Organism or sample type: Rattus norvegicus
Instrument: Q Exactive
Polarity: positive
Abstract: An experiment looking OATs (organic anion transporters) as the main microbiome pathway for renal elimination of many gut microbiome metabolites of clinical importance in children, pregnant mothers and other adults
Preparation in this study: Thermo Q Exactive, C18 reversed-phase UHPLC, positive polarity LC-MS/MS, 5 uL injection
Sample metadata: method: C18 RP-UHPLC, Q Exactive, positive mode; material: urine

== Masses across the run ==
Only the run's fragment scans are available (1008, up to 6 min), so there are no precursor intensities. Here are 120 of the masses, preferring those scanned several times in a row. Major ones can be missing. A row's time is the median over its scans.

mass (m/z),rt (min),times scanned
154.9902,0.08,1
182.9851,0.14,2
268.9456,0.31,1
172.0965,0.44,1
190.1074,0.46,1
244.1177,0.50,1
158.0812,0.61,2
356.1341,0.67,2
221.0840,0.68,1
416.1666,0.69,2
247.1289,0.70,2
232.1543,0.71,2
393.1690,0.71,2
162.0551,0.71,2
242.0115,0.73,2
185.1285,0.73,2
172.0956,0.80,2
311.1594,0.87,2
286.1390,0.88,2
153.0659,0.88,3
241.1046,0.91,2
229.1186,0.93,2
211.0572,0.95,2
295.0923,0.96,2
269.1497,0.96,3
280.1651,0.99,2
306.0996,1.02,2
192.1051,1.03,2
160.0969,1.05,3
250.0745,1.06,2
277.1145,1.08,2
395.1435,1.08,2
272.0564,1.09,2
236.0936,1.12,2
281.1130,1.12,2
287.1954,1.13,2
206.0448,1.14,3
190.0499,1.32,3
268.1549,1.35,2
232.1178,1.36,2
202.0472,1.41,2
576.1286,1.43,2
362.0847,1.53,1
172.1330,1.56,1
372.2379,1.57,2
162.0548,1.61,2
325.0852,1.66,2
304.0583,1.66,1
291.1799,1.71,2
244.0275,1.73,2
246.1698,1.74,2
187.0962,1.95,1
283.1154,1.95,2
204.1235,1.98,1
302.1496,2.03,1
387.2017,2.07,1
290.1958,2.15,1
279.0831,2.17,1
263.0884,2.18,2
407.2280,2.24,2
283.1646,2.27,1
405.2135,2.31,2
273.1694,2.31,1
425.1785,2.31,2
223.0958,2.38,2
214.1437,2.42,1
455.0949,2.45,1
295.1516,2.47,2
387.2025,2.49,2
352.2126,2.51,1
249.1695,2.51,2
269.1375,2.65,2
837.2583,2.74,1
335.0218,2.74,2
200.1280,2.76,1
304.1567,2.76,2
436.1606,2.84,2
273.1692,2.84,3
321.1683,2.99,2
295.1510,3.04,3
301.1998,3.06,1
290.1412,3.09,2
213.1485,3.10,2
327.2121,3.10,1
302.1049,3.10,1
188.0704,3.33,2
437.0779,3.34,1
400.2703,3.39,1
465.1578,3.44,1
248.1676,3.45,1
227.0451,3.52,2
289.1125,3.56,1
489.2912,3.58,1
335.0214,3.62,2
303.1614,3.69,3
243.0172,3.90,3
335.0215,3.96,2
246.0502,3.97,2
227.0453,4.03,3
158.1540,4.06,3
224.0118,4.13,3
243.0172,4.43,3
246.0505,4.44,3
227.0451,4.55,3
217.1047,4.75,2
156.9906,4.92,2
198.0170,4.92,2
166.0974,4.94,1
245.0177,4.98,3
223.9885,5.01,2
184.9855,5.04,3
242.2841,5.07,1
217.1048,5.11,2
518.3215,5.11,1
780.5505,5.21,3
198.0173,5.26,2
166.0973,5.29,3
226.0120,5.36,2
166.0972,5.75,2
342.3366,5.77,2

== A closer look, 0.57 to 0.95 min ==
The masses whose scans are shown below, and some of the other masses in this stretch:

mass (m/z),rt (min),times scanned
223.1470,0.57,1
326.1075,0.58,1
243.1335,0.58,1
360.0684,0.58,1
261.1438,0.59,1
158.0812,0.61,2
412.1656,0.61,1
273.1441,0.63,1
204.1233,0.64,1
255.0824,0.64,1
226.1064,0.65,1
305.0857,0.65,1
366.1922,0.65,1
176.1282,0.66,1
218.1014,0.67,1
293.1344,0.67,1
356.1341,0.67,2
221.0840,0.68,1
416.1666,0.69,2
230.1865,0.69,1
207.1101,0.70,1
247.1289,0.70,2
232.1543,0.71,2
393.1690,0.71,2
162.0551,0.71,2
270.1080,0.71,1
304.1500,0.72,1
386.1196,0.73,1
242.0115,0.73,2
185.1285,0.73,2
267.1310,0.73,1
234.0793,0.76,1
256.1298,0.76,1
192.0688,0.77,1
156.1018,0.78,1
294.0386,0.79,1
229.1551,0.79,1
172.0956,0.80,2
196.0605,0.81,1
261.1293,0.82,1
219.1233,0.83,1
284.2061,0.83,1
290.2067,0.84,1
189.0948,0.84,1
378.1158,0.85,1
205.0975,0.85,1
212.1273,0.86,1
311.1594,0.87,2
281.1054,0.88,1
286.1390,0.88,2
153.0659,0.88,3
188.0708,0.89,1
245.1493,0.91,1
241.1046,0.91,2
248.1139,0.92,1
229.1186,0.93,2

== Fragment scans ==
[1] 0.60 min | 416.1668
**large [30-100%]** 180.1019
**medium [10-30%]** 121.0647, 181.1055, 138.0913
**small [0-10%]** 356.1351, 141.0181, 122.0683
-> Tentative formulas, best first: C17H26N3O9+ 0.54. Assuming C17H26N3O9+: assigned product ions: 356.1351 C16H22NO8+, 180.1019 C10H14NO2+, 141.0181 C6H5O4+, 138.0913 C8H12NO+, 121.0647 C8H9O+.

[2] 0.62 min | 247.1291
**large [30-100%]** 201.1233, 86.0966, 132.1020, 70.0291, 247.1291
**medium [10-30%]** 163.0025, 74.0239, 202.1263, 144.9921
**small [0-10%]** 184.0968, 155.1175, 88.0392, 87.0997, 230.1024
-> C10H19N2O5+; most likely C10H18N2O5 as [M+H]+. No structure assigned.
Peaks:
70.0291 C3H4NO+
74.0239 C2H4NO2+
86.0966 C5H12N+
88.0392 C3H6NO2+
132.1020 C6H14NO2+
155.1175 C8H15N2O+ (loss of C2H4O4)
184.0968 C9H14NO3+ (loss of CH5NO2)
201.1233 C9H17N2O3+ (loss of CH2O2)
230.1024 C10H16NO5+ (loss of NH3)
247.1291 C10H19N2O5+ (precursor)
Candidates for C10H18N2O5 [M+H]+, with the chance of each:
beta-Aspartylleucine, CC(C)CC(NC(=O)CC(N)C(=O)O)C(=O)O, p=0.43
Asp-Ile, CCC(C)C(NC(=O)C(N)CC(=O)O)C(=O)O, p=0.03
something else, p=0.54

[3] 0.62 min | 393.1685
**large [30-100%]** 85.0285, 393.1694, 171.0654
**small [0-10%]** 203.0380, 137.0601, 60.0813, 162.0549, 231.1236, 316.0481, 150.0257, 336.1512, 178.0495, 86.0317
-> C16H29N2O7S+; most likely C16H28N2O7S as [M+H]+. No structure assigned.
Peaks:
60.0813 C3H10N+
85.0285 C4H5O2+
137.0601 C8H9O2+
162.0549 C9H8NO2+
171.0654 C8H11O4+
178.0495 C9H8NO3+
203.0380 C8H11O4S+
231.1236 C11H19O5+
393.1694 C16H29N2O7S+ (precursor)
Candidates for C16H28N2O7S [M+H]+, with the chance of each:
CC(=O)NC(CSC(C)CC(=O)OC(CC(=O)[O-])C[N+](C)(C)C)C(=O)O (in silico), p=0.15
CC(=O)NC(CSCC(C)C(=O)OC(CC(=O)[O-])C[N+](C)(C)C)C(=O)O (in silico), p=0.04
something else, p=0.81

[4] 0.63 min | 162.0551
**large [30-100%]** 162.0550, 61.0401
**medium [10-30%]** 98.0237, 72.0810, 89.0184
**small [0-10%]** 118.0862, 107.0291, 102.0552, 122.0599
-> Composition C9H8NO2+; not identified further. Another ion of the same compound would help confirm this.

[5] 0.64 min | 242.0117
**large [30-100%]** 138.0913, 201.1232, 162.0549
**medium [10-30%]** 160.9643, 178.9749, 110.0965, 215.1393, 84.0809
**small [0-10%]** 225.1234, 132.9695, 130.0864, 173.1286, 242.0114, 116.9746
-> Losses from the precursor: SO3 to 162.0549.

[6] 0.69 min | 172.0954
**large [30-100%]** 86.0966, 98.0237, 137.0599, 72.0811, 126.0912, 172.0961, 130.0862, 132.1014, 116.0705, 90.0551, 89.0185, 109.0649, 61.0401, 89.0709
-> C8H14NO3+; most likely C8H13NO3 as [M+H]+. No structure assigned.
Peaks:
72.0811 C4H10N+
86.0966 C5H12N+ (loss of C3H2O3)
90.0551 C3H8NO2+ (loss of C5H6O)
98.0237 C4H4NO2+ (loss of C4H10O)
109.0649 C7H9O+ (loss of CH5NO2)
116.0705 C5H10NO2+ (loss of C3H4O)
126.0912 C7H12NO+ (loss of CH2O2)
130.0862 C6H12NO2+ (loss of C2H2O)
137.0599 C8H9O2+ (loss of H2O + NH3)
172.0961 C8H14NO3+ (precursor)

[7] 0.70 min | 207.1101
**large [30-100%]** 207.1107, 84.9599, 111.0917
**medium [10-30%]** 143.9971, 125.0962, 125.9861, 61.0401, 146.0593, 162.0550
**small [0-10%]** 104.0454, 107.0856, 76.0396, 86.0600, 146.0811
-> Ion formula probably C9H16N2NaO2+. Another ion of the same compound would help confirm this.

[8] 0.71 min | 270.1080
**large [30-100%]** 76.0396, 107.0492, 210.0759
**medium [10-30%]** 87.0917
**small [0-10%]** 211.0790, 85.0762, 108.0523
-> Ion formula probably C11H16N3O5+. Another ion of the same compound would help confirm this.
Peaks:
76.0396 C2H6NO2+
85.0762 C4H9N2+
87.0917 C4H11N2+
107.0492 C7H7O+
210.0759 C10H12NO4+ (loss of CH4N2O)

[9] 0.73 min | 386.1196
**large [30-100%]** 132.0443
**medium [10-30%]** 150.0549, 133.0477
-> Tentative formulas, best first: C15H20N3O9+ 0.82. If right, neutral C15H19N3O9, [M+H]+. Assuming C15H20N3O9+: assigned product ions: 150.0549 C8H8NO2+, 132.0443 C8H6NO+.

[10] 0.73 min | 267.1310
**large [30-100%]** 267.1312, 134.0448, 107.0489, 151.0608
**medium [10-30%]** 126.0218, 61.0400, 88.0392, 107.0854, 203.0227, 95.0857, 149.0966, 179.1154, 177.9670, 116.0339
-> C11H20N2NaO4+; most likely C11H20N2O4 as [M+Na]+. No structure assigned. Another ion of the same compound would help confirm this.
Peaks:
88.0392 C3H6NO2+
95.0857 C7H11+
107.0489 C7H7O+
107.0854 C8H11+
116.0339 C4H6NO3+
134.0448 C4H8NO4+
149.0966 C10H13O+
179.1154 C8H16N2NaO+ (loss of C3H4O3)
267.1312 C11H20N2NaO4+ (precursor)

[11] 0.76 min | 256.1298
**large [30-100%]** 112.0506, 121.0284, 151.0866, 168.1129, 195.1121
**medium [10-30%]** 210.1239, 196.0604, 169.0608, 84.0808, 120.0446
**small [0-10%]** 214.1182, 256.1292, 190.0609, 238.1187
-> C11H18N3O4+; most likely C11H17N3O4 as [M+H]+. No structure assigned.
Peaks:
84.0808 C5H10N+
112.0506 C4H6N3O+
120.0446 C7H6NO+
121.0284 C7H5O2+
151.0866 C8H11N2O+
168.1129 C8H14N3O+ (loss of C3H4O3)
169.0608 C7H9N2O3+ (loss of C4H9NO)
190.0609 C9H8N3O2+
195.1121 C10H15N2O2+ (loss of CH3NO2)
196.0604 C9H10NO4+ (loss of C2H8N2)
210.1239 C10H16N3O2+ (loss of CH2O2)
214.1182 C9H16N3O3+ (loss of C2H2O)
238.1187 C11H16N3O3+ (loss of H2O)
256.1292 C11H18N3O4+ (precursor)
Candidates for C11H17N3O4 [M+H]+, with the chance of each:
CC(=O)NC(CCCCNC(=O)CC#N)C(=O)O (in silico), p=0.13
something else, p=0.87

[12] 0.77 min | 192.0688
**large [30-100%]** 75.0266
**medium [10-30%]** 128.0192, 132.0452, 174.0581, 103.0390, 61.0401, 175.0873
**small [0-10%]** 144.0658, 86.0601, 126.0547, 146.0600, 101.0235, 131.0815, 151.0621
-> Tentatively 4-(2-methylsulfanylethylamino)-4-oxobutanoic acid, CSCCNC(=O)CCC(=O)O (C7H13NO3S, [M+H]+).
Peaks:
75.0266 C3H7S+
86.0601 C4H8NO+
103.0390 C4H7O3+ (loss of C3H7NS)
126.0547 C6H8NO2+
144.0658 C6H10NO3+ (loss of CH4S)
174.0581 C7H12NO2S+ (loss of H2O)
Candidates for C7H13NO3S [M+H]+, with the chance of each:
4-(2-methylsulfanylethylamino)-4-oxobutanoic acid, CSCCNC(=O)CCC(=O)O, p=0.59
something else, p=0.41

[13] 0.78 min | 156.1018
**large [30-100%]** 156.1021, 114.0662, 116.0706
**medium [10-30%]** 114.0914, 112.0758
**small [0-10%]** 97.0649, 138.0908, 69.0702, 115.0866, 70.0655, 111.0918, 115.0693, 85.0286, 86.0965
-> Ion formula probably C8H14NO2+.
Peaks:
69.0702 C5H9+ (loss of C3H5NO2)
70.0655 C4H8N+ (loss of C4H6O2)
85.0286 C4H5O2+ (loss of C4H9N)
86.0965 C5H12N+ (loss of C3H2O2)
97.0649 C6H9O+ (loss of C2H5NO)
112.0758 C6H10NO+ (loss of C2H4O)
114.0914 C6H12NO+ (loss of C2H2O)
116.0706 C5H10NO2+ (loss of C3H4)
138.0908 C8H12NO+ (loss of H2O)
156.1021 C8H14NO2+ (precursor)

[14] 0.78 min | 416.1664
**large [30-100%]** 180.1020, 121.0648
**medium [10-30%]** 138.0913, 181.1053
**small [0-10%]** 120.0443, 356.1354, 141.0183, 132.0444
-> Tentative formulas, best first: C17H26N3O9+ 0.72. Assuming C17H26N3O9+: assigned ions: 356.1354 C16H22NO8+, 180.1020 C10H14NO2+, 138.0913 C8H12NO+, 121.0648 C8H9O+, 120.0443 C7H6NO+.

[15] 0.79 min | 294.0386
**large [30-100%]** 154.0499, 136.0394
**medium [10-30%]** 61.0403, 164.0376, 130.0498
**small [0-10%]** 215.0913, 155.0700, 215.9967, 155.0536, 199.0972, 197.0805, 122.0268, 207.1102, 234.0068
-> Small ions: 155.0700 C8H11O3+, 154.0499 C7H8NO3+, 130.0498 C5H8NO3+. Tentative formulas, best first: C8H12N3O7S+ 0.27.

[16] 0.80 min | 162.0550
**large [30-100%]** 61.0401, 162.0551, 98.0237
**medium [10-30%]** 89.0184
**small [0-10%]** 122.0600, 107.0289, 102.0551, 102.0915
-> Ion formula probably C9H8NO2+. Another ion of the same compound would help confirm this. Much of the strong signal is not assigned to this ion.

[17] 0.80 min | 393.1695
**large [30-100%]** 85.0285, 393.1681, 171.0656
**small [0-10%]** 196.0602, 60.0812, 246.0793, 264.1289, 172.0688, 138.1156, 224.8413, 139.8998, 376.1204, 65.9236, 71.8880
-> C16H29N2O7S+; most likely C16H28N2O7S as [M+H]+. No structure assigned.
Peaks:
60.0812 C3H10N+
85.0285 C4H5O2+
171.0656 C8H11O4+
196.0602 C9H10NO4+
246.0793 C10H16NO4S+
393.1681 C16H29N2O7S+ (precursor)
Candidates for C16H28N2O7S [M+H]+, with the chance of each:
CC(=O)NC(CSC(C)CC(=O)OC(CC(=O)[O-])C[N+](C)(C)C)C(=O)O (in silico), p=0.15
CC(=O)NC(CSCC(C)C(=O)OC(CC(=O)[O-])C[N+](C)(C)C)C(=O)O (in silico), p=0.04
something else, p=0.81

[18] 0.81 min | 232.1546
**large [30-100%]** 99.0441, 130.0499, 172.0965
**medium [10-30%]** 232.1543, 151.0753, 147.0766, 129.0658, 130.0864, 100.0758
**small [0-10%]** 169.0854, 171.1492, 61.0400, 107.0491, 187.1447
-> Ion formula probably C11H22NO4+.
Peaks:
99.0441 C5H7O2+
100.0758 C5H10NO+
107.0491 C7H7O+
130.0499 C5H8NO3+
130.0864 C6H12NO2+
151.0753 C9H11O2+
169.0854 C9H13O3+
172.0965 C8H14NO3+ (loss of C3H8O)
232.1543 C11H22NO4+ (precursor)

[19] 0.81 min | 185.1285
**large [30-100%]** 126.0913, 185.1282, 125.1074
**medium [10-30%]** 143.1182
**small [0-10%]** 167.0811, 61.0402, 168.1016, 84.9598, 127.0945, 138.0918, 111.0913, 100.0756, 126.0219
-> Composition C9H17N2O2+; not identified further.
Peaks:
125.1074 C7H13N2+ (loss of C2H4O2)
126.0913 C7H12NO+ (loss of C2H5NO)
143.1182 C7H15N2O+ (loss of C2H2O)
168.1016 C9H14NO2+ (loss of NH3)
185.1282 C9H17N2O2+ (precursor)

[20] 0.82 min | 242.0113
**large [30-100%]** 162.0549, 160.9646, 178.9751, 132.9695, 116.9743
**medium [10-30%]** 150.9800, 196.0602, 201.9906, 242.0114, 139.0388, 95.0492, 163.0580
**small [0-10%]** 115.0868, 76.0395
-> Losses from the precursor: SO3 to 162.0549. Small ions: 139.0388 C7H7O3+, 95.0492 C6H7O+.

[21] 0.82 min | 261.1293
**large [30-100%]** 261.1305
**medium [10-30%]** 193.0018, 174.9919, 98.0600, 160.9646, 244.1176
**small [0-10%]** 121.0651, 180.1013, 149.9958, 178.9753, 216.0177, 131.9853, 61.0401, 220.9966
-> Small ions: 121.0651 C8H9O+.

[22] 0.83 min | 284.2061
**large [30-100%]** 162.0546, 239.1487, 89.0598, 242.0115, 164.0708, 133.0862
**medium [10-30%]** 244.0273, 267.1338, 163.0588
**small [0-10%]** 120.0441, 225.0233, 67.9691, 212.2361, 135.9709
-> Losses from the precursor: C2H7N to 239.1487.

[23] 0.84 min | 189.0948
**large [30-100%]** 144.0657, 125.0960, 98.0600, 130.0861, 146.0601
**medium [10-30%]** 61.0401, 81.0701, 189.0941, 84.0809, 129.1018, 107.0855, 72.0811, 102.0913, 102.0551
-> Small ions: 125.0960 C8H13O+, 81.0701 C6H9+.

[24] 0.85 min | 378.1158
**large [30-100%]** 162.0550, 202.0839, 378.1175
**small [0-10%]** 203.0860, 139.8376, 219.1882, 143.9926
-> C16H21NNaO8+; most likely C16H21NO8 as [M+Na]+. No structure assigned. Another ion of the same compound would help confirm this.
Peaks:
162.0550 C9H8NO2+
202.0839 C10H13NNaO2+
378.1175 C16H21NNaO8+ (precursor)

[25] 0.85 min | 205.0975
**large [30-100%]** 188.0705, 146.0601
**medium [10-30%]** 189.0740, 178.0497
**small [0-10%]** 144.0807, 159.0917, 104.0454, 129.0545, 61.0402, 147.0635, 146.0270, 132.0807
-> Tentative: Tryptophan (C11H12N2O2, [M+H]+), NC(Cc1c[nH]c2ccccc12)C(=O)O, or a close isomer. The isomer O=C(O)CNCc1c[nH]c2ccccc12 fits about as well.
Peaks:
132.0807 C9H10N+ (loss of C2H3NO2)
144.0807 C10H10N+ (loss of CH3NO2)
146.0601 C9H8NO+ (loss of C2H5NO)
159.0917 C10H11N2+ (loss of CH2O2)
188.0705 C11H10NO2+ (loss of NH3)

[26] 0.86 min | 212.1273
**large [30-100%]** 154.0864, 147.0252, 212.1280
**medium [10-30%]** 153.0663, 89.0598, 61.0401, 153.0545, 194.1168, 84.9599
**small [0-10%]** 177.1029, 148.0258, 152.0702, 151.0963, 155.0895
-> Losses from the precursor: H2O to 194.1168, C3H9N to 153.0545. Small ions: 154.0864 C8H12NO2+, 153.0663 C7H9N2O2+, 153.0545 C8H9O3+, 89.0598 C4H9O2+.

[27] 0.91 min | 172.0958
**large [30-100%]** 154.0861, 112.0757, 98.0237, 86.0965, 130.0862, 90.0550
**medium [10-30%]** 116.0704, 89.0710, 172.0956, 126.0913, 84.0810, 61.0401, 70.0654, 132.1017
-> C8H14NO3+; most likely C8H13NO3 as [M+H]+. No structure assigned.
Peaks:
70.0654 C4H8N+
84.0810 C5H10N+ (loss of C3H4O3)
86.0965 C5H12N+ (loss of C3H2O3)
90.0550 C3H8NO2+ (loss of C5H6O)
98.0237 C4H4NO2+ (loss of C4H10O)
112.0757 C6H10NO+ (loss of C2H4O2)
116.0704 C5H10NO2+ (loss of C3H4O)
126.0913 C7H12NO+ (loss of CH2O2)
130.0862 C6H12NO2+ (loss of C2H2O)
154.0861 C8H12NO2+ (loss of H2O)
172.0956 C8H14NO3+ (precursor)

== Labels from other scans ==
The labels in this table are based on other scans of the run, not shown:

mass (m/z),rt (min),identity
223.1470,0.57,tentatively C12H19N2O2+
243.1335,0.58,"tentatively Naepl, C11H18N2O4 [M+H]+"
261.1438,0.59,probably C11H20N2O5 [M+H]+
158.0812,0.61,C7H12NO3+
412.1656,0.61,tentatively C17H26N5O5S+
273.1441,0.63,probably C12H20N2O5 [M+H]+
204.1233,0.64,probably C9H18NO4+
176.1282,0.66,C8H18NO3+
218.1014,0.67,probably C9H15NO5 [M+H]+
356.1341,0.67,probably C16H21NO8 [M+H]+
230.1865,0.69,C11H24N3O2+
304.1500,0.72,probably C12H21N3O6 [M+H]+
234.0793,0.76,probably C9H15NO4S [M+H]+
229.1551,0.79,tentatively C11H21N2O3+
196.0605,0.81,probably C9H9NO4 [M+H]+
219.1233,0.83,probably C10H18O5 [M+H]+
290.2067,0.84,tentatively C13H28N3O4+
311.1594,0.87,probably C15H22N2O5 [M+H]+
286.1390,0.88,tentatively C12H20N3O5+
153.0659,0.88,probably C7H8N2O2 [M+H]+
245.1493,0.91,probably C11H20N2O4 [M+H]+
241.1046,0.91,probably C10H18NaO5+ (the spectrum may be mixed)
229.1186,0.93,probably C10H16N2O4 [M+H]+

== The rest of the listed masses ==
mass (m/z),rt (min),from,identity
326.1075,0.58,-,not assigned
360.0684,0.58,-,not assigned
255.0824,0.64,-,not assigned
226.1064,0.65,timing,probably [M+H-NH3]+ of the molecule that gives 243.1335 (tentatively Naepl)
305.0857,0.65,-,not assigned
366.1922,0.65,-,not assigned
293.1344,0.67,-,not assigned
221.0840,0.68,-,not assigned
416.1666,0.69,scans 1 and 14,not assigned
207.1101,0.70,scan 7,tentatively C9H16N2NaO2+
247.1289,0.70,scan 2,probably C10H18N2O5 [M+H]+
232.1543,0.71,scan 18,tentatively C11H22NO4+
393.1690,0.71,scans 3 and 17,probably C16H28N2O7S [M+H]+
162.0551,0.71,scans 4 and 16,probably C9H8NO2+
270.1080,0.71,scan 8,tentatively C11H16N3O5+
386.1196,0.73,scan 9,not assigned
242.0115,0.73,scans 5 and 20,not assigned
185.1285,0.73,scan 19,C9H17N2O2+
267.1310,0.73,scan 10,probably C11H20N2O4 [M+Na]+
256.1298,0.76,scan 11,probably C11H17N3O4 [M+H]+
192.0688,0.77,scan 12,"tentatively 4-(2-methylsulfanylethylamino)-4-oxobutanoic acid, C7H13NO3S [M+H]+"
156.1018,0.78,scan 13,tentatively C8H14NO2+
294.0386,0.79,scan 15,not assigned
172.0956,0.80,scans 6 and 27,probably C8H13NO3 [M+H]+
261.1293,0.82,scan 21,not assigned
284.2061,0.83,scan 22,not assigned
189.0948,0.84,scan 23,not assigned
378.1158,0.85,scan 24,probably C16H21NO8 [M+Na]+
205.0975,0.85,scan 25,"tentatively Tryptophan or an isomer, C11H12N2O2 [M+H]+"
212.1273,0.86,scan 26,not assigned
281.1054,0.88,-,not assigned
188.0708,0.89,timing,probably [M+H-NH3]+ of the molecule that gives 205.0975 (tentatively Tryptophan or an isomer)
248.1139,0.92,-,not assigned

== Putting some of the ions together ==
- At 0.58 min, 2 masses probably come from one molecule, tentatively Naepl (C11H18N2O4): 243.1335 [M+H]+ and 226.1064 [M+H-NH3]+.
- At 0.85 min, 2 masses probably come from one molecule, tentatively Tryptophan or an isomer (C11H12N2O2): 205.0975 [M+H]+ and 188.0708 [M+H-NH3]+.